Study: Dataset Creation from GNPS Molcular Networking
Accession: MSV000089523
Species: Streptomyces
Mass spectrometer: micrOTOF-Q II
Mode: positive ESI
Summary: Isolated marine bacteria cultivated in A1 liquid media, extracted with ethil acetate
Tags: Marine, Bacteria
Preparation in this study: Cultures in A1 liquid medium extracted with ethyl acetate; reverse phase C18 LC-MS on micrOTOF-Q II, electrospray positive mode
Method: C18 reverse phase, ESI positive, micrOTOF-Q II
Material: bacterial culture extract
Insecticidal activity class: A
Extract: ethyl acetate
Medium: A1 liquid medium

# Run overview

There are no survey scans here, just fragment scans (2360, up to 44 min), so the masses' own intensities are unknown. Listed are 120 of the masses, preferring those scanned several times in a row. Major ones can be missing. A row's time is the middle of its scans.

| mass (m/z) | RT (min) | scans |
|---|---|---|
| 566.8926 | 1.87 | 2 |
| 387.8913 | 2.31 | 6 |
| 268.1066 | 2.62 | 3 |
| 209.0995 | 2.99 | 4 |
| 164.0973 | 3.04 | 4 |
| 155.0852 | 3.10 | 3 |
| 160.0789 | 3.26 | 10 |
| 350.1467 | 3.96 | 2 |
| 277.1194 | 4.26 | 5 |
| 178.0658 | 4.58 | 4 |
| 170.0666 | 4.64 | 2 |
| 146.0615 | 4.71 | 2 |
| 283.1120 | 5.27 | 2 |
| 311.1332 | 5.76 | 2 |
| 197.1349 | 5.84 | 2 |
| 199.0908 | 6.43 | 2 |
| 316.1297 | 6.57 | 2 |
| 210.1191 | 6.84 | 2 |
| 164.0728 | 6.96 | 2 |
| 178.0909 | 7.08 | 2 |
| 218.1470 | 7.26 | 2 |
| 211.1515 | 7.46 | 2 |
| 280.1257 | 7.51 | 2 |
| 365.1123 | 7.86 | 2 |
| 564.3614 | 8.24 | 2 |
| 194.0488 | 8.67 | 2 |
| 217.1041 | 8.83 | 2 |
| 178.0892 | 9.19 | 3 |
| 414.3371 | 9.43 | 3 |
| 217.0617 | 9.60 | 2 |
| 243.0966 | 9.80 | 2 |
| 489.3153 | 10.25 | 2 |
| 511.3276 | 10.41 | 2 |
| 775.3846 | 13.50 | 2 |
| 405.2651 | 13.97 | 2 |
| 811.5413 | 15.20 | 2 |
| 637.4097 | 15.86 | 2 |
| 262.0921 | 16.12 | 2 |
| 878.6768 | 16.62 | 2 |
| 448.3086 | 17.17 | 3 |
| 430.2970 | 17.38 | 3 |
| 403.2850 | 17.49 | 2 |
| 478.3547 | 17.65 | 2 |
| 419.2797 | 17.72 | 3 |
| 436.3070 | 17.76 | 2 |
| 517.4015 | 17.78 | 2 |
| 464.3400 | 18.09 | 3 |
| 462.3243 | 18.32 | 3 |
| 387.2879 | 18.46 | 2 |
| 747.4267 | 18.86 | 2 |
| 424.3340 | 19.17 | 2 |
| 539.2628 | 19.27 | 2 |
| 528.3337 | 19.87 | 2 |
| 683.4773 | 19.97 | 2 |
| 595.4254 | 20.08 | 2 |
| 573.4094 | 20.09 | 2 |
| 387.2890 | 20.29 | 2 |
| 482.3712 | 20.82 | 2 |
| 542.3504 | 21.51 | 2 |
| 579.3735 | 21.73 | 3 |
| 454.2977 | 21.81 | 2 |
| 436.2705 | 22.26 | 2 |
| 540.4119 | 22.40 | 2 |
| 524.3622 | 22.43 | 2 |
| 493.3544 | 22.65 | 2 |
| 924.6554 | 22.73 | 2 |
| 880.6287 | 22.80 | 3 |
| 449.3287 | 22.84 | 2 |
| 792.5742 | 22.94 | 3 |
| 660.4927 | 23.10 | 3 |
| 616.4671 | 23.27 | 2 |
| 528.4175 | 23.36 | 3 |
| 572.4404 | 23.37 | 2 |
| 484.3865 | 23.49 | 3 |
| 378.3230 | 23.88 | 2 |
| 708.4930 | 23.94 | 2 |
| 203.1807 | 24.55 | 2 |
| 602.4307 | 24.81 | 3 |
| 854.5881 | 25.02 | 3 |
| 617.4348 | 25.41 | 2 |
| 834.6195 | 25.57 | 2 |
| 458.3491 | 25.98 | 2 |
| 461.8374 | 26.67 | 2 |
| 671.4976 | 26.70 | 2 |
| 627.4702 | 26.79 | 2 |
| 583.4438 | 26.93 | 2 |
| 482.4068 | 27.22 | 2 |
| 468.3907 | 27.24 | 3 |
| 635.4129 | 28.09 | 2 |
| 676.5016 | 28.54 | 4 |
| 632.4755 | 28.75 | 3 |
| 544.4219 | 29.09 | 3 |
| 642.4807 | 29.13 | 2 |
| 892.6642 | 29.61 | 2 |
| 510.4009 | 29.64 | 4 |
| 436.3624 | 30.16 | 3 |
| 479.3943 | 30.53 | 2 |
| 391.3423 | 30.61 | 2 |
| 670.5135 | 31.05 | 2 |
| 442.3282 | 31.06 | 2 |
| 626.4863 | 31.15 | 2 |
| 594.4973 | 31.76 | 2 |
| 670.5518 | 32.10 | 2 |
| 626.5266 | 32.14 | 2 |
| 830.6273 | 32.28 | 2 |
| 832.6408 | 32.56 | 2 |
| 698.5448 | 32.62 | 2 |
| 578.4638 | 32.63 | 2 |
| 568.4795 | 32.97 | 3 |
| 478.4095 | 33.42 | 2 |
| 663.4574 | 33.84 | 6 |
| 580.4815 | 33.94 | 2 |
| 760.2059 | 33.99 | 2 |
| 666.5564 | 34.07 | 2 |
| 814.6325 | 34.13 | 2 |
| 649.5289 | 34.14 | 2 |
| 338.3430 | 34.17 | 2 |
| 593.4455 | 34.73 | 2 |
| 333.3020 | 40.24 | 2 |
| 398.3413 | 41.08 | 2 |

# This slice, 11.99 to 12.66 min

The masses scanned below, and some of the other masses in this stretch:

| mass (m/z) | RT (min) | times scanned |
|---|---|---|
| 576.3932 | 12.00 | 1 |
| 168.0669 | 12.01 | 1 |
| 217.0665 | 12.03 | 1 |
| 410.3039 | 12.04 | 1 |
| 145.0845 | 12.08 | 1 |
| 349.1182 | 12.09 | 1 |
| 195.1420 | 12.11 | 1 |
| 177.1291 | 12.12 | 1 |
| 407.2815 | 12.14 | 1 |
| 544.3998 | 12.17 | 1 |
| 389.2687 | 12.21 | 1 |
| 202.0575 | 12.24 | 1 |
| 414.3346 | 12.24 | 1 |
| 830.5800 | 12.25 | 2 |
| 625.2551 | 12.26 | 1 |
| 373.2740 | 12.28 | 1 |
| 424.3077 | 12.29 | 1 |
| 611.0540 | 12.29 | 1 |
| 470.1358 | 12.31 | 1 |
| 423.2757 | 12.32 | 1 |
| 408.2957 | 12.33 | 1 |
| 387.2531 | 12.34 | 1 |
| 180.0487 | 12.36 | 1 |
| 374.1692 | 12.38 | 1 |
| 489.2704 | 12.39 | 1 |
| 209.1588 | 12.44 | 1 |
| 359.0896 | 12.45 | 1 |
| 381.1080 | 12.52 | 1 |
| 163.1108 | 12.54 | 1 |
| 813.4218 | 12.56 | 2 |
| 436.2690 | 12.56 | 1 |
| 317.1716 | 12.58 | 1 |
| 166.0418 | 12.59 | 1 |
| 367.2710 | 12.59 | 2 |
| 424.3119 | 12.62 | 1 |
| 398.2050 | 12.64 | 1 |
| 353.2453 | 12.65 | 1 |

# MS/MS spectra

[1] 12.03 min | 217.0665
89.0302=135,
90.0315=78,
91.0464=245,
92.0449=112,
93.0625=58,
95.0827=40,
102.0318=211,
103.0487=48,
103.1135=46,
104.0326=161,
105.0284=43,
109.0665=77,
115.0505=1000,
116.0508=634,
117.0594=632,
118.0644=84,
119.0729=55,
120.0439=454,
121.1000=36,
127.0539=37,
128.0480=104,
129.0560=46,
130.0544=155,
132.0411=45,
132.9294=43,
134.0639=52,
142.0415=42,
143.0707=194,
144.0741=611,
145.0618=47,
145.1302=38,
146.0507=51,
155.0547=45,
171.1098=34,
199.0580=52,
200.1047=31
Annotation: Candidate ion formulas, none certain: C8H13N2O3S+ 0.58. If right, neutral C8H12N2O3S, [M+H]+. If C8H13N2O3S+: fragments: 145.0618 C5H9N2O3+, 143.0707 C7H11O3+, 134.0639 C5H12NOS+, 120.0439 C7H6NO+, 116.0508 C5H10NS+, 115.0505 C4H7N2O2+, 105.0284 C2H5N2O3+, 104.0326 C3H6NO3+, 103.0487 C3H7N2O2+, 102.0318 C7H4N+.

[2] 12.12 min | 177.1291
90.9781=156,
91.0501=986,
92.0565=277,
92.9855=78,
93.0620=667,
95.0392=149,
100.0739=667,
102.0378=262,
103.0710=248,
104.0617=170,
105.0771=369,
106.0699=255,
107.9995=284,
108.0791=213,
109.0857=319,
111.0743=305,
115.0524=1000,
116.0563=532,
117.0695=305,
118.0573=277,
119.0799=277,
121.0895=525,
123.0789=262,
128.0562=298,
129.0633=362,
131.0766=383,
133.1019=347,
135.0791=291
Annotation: Tentative composition C12H17O+. Much of the strong signal is not assigned to this ion.

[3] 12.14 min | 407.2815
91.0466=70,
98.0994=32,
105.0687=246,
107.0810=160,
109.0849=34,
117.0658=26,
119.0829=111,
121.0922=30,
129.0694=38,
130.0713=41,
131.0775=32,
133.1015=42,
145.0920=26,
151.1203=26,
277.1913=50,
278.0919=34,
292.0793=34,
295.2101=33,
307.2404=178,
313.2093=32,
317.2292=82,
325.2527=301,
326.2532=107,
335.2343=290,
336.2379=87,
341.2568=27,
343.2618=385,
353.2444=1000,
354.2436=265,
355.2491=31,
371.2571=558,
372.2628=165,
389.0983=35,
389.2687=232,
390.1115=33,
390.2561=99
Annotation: [M+H]+ of C24H38O5; probably 3-alpha-7-beta-12-keto, CC(CCC(=O)O)C1CCC2C3C(O)CC4CC(O)CCC4(C)C3CC(=O)C12C or a near isomer. Likely class: Steroids and steroid derivatives.
Chance of each structure for C24H38O5 [M+H]+:
- 3-alpha-7-beta-12-keto, CC(CCC(=O)O)C1CCC2C3C(O)CC4CC(O)CCC4(C)C3CC(=O)C12C: 30%
- 3alpha,12beta-Dihydroxy-11-oxo-5beta-cholan-24-oic Acid, CC(CCC(=O)O)C1CCC2C3CCC4CC(O)CCC4(C)C3C(=O)C(O)C12C: 4%
- 3alpha,9alpha-Dihydroxy-11-oxo-5beta-cholan-24-oic Acid, CC(CCC(=O)O)C1CCC2C3CCC4CC(O)CCC4(C)C3(O)C(=O)CC12C: 3%
- CC(CCC(=O)O)C1CCC2C3C(O)C(=O)C4CC(O)CCC4(C)C3CCC12C: 3%
- something else: 60%
Peaks:
- 389.2687 = C24H37O4+ (loss of H2O)
- 371.2571 = C24H35O3+ (loss of 2 H2O)
- 353.2444 = C24H33O2+ (loss of 3 H2O)
- 343.2618 = C23H35O2+ (loss of CH2O2 + H2O)
- 335.2343 = C24H31O+
- 325.2527 = C23H33O+
- 317.2292 = C17H33O5+ (loss of C7H6)
- 307.2404 = C23H31+
- 277.1913 = C21H25+
- 133.1015 = C10H13+
- 105.0687 = C8H9+

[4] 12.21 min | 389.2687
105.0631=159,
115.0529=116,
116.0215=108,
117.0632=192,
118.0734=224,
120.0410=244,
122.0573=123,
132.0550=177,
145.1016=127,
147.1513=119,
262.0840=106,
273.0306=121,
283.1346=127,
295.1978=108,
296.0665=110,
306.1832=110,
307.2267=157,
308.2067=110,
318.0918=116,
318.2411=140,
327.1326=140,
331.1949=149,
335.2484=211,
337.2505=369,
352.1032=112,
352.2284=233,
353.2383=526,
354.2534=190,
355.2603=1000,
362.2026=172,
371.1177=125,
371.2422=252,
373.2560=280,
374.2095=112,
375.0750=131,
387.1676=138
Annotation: Tentative composition C24H37O4+. This ion alone may not settle the call. Much of the strong signal is not assigned to this ion.

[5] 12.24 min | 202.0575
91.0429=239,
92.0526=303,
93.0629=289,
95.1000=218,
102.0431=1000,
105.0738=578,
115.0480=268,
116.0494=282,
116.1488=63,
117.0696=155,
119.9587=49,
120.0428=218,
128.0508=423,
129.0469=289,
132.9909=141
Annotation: No annotation.

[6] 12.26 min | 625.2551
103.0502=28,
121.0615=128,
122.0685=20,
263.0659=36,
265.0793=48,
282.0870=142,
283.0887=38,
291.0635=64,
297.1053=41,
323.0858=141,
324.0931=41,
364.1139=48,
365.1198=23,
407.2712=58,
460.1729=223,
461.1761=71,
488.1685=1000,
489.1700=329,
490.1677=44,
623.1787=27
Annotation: C36H37N2O8+; most likely C36H36N2O8 as [M+H]+. No structure assigned.
Chance of each structure for C36H36N2O8 [M+H]+:
- Cannabisin D, COc1cc(C2c3cc(O)c(OC)cc3C=C(C(=O)NCCc3ccc(O)cc3)C2C(=O)NCCc2ccc(O)cc2)ccc1O: 11%
- COc1cc(C2c3cc(O)c(OC)cc3C(=CC(=O)NCCc3ccc(O)cc3)C2C(=O)NCCc2ccc(O)cc2)ccc1O: 5%
- Grossamide or its isomer, COc1cc(C2Oc3c(OC)cc(C=CC(=O)NCCc4ccc(O)cc4)cc3C2C(=O)NCCc2ccc(O)cc2)ccc1O: 3%
- COc1cc(C=C(C(=O)NCCc2ccc(O)cc2)C(=Cc2ccc(O)c(OC)c2)C(=O)NCCc2ccc(O)cc2)ccc1O: 3%
- something else: 78%
Peaks:
- 490.1677 = C31H24NO5+ (loss of C5H13NO3)
- 488.1685 = C28H26NO7+ (loss of C8H11NO)
- 460.1729 = C27H26NO6+ (loss of C9H11NO2)
- 364.1139 = C21H18NO5+
- 297.1053 = C13H17N2O6+
- 291.0635 = C18H11O4+
- 265.0793 = C12H13N2O5+
- 121.0615 = C3H9N2O3+

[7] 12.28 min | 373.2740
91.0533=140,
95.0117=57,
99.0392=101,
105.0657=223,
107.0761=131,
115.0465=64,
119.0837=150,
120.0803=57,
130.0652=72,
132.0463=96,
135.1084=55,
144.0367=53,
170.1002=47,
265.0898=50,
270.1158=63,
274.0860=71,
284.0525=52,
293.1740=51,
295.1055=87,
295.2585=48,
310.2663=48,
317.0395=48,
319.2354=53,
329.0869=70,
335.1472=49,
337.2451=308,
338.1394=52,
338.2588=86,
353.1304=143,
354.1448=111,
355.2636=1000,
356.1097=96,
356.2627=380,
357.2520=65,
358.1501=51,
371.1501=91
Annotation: Tentative composition C24H37O3+.

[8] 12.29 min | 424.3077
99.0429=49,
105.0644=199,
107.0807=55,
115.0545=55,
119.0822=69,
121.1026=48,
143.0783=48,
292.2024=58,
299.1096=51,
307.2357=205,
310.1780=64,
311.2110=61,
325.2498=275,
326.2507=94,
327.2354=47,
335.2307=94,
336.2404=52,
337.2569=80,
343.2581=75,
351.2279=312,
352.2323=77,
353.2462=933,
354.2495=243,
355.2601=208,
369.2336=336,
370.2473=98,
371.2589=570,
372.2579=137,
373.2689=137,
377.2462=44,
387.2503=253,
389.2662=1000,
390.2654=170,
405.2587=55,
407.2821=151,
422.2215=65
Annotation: Ion formula C24H42NO5+; adduct and structure open. Likely class: Steroids and steroid derivatives.
Peaks:
- 390.2654 = C23H36NO4+
- 389.2662 = C24H37O4+ (loss of H2O + NH3)
- 371.2589 = C24H35O3+ (loss of 2 H2O + NH3)
- 353.2462 = C24H33O2+
- 343.2581 = C23H35O2+
- 325.2498 = C23H33O+
- 115.0545 = C9H7+
- 99.0429 = C5H7O2+

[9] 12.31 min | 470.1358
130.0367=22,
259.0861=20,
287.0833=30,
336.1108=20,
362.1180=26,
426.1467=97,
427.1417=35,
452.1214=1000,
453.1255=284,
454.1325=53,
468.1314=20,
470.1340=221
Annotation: Losses from the precursor: H2O to 452.1214. Candidate ion formulas, none certain: C26H20N3O6+ 0.36.

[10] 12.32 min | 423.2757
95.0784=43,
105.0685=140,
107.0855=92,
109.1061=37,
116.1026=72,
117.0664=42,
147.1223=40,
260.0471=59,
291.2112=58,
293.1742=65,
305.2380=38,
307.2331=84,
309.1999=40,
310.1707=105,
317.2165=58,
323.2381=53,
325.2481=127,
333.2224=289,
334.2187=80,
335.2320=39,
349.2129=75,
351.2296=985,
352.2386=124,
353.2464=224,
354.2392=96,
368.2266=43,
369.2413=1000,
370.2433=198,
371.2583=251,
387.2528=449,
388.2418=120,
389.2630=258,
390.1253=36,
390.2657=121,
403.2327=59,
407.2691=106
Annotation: C24H39O6+; most likely C24H38O6 as [M+H]+. No structure assigned. Likely class: Steroids and steroid derivatives.
Chance of each structure for C24H38O6 [M+H]+:
- CC(CCC(=O)O)C1CCC2C3C(O)CC4CC(O)CCC4(C)C3C(=O)C(O)C12C: 8%
- CC(CCC(=O)O)C1CCC2C3C(=O)C(O)C4CC(O)CCC4(C)C3CC(O)C12C: 5%
- something else: 87%
Peaks:
- 387.2528 = C24H35O4+ (loss of 2 H2O)
- 369.2413 = C24H33O3+ (loss of 3 H2O)
- 351.2296 = C24H31O2+
- 325.2481 = C23H33O+
- 293.1742 = C17H25O4+ (loss of C7H14O2)
- 291.2112 = C22H27+
- 107.0855 = C8H11+
- 105.0685 = C8H9+

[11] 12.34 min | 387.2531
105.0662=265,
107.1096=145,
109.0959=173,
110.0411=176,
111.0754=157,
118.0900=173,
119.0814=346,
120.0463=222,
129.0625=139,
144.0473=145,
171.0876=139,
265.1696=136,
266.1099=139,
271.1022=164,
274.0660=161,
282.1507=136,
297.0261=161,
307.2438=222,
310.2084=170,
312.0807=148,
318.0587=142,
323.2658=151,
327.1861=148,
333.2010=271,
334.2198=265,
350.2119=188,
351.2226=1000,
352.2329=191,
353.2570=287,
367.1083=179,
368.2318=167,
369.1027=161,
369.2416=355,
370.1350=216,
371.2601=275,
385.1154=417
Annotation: Tentative composition C24H35O4+. May be an in-source fragment. Much of the strong signal is not assigned to this ion.

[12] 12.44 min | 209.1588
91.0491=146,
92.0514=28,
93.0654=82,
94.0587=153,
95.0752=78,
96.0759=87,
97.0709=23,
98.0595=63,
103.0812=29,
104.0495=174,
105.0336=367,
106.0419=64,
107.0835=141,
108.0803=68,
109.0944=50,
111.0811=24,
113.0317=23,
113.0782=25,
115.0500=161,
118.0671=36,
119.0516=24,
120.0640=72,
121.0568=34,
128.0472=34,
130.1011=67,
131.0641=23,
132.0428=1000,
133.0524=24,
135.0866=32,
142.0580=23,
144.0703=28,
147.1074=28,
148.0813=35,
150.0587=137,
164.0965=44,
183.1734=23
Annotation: Low-mass fragments fit 120.0640 C4H10NO3+.

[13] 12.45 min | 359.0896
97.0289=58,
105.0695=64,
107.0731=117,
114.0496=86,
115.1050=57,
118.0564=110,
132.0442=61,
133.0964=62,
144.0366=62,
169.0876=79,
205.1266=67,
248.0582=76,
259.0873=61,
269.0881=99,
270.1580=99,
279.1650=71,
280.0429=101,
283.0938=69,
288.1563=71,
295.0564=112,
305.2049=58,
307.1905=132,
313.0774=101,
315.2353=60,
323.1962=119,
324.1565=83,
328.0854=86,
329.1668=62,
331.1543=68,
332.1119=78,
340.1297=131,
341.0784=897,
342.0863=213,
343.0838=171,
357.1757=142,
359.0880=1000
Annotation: Losses from the precursor: H2O to 341.0784. Candidate ion formulas, none certain: C17H15N2O7+ 0.54; C12H20N2NaO7S+ 0.27; C14H19N2O7S+ 0.10. If right, neutral C17H14N2O7, [M+H]+. If C17H15N2O7+: fragment formulas: 341.0784 C17H13N2O6+, 313.0774 C16H13N2O5+, 280.0429 C12H10NO7+, 132.0442 C8H6NO+, 105.0695 C8H9+, 97.0289 C5H5O2+.

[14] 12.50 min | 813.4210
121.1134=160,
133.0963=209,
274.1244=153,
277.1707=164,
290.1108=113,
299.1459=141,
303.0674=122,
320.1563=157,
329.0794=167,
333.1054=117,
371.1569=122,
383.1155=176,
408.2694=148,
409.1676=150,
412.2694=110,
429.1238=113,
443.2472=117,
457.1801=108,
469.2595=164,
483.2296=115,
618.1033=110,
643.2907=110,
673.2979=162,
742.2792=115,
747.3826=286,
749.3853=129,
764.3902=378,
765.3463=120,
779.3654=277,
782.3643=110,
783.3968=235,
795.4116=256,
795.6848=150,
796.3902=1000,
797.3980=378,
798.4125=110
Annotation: Losses from the precursor: NH3 to 796.3902, CH2O to 783.3968.

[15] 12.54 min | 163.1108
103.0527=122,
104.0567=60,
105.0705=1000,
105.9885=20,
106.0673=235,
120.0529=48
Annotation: Candidate ion formulas, none certain: C11H15O+ 0.30.

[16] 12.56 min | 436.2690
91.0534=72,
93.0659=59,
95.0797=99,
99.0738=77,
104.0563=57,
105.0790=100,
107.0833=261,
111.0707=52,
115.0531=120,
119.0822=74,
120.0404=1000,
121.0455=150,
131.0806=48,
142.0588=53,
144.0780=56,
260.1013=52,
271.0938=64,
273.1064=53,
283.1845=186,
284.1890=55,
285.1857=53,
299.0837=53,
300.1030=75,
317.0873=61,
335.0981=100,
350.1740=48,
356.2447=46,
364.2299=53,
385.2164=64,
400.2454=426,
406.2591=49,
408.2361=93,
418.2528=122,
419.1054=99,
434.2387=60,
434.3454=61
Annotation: Losses from the precursor: H2O to 418.2528, 2 H2O to 400.2454. Low-mass fragments fit 142.0588 C5H8N3O2+.

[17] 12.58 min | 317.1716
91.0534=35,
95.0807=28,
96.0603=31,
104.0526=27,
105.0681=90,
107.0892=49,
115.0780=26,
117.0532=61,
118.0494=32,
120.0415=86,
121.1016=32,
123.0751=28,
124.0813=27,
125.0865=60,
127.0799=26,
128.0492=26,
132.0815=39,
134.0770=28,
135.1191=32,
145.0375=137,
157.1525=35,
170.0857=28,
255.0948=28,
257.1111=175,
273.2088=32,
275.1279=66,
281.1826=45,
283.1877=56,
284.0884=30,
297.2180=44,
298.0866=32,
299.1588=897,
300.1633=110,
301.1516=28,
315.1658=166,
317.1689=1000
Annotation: Losses from the precursor: H2O to 299.1588. Candidate ion formulas, none certain: C14H25N2O6+ 0.67. If right, neutral C14H24N2O6, [M+H]+. If C14H25N2O6+: assigned product ions: 299.1588 C14H23N2O5+, 257.1111 C11H17N2O5+, 145.0375 C8H5N2O+, 132.0815 C9H10N+, 117.0532 C5H9O3+, 105.0681 C8H9+.

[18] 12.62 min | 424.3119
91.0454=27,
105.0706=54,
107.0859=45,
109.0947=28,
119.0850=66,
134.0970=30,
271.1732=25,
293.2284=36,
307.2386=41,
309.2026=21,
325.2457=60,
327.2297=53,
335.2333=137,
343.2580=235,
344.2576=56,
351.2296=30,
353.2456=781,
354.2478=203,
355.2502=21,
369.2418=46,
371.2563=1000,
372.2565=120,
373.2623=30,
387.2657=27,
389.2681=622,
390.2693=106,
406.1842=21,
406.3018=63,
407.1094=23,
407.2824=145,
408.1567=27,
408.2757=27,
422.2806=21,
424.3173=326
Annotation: C24H42NO5+; most likely C24H38O5 as [M+NH4]+. No structure assigned. Likely class: Steroids and steroid derivatives.
Peaks:
- 389.2681 = C24H37O4+ (loss of H2O + NH3)
- 371.2563 = C24H35O3+ (loss of 2 H2O + NH3)
- 353.2456 = C24H33O2+
- 344.2576 = C22H34NO2+
- 343.2580 = C23H35O2+
- 335.2333 = C24H31O+
- 327.2297 = C22H31O2+
- 307.2386 = C23H31+
- 119.0850 = C9H11+
- 107.0859 = C8H11+
- 105.0706 = C8H9+

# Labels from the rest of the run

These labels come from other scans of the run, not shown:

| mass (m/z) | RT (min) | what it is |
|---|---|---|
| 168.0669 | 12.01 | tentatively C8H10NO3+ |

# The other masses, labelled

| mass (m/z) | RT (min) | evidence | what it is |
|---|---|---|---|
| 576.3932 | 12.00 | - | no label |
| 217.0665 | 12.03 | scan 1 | no label |
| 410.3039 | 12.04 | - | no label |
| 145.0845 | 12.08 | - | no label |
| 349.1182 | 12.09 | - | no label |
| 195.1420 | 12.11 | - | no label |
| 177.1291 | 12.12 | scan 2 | tentatively C12H17O+ (the spectrum may be mixed) |
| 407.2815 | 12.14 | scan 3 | likely 3-alpha-7-beta-12-keto or an isomer, C24H38O5 [M+H]+ |
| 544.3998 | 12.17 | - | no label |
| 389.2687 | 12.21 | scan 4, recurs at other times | tentatively C24H37O4+ (the spectrum may be mixed) (perhaps background, or a peak's tail) |
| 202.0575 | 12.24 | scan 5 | no label |
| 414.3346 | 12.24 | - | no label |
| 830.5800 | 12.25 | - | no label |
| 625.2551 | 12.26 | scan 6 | probably C36H36N2O8 [M+H]+ |
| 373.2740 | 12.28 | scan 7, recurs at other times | tentatively C24H37O3+ (perhaps background, or a peak's tail) |
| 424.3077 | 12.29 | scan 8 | C24H42NO5+ |
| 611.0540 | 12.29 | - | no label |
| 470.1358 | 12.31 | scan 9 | no label |
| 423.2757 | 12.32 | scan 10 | probably C24H38O6 [M+H]+ |
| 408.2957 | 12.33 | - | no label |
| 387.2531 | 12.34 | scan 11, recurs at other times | tentatively C24H35O4+ (the spectrum may be mixed) (perhaps background, or a peak's tail) |
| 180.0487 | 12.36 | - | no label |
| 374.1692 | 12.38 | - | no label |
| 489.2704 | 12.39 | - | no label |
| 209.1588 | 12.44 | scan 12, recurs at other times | no label (perhaps background, or a peak's tail) |
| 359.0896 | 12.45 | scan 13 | no label |
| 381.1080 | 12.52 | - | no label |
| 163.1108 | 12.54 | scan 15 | no label |
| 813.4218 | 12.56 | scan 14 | no label |
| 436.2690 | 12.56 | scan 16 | no label |
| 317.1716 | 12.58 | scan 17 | no label |
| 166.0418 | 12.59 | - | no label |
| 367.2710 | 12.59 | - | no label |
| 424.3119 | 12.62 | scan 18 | probably C24H38O5 [M+NH4]+ |
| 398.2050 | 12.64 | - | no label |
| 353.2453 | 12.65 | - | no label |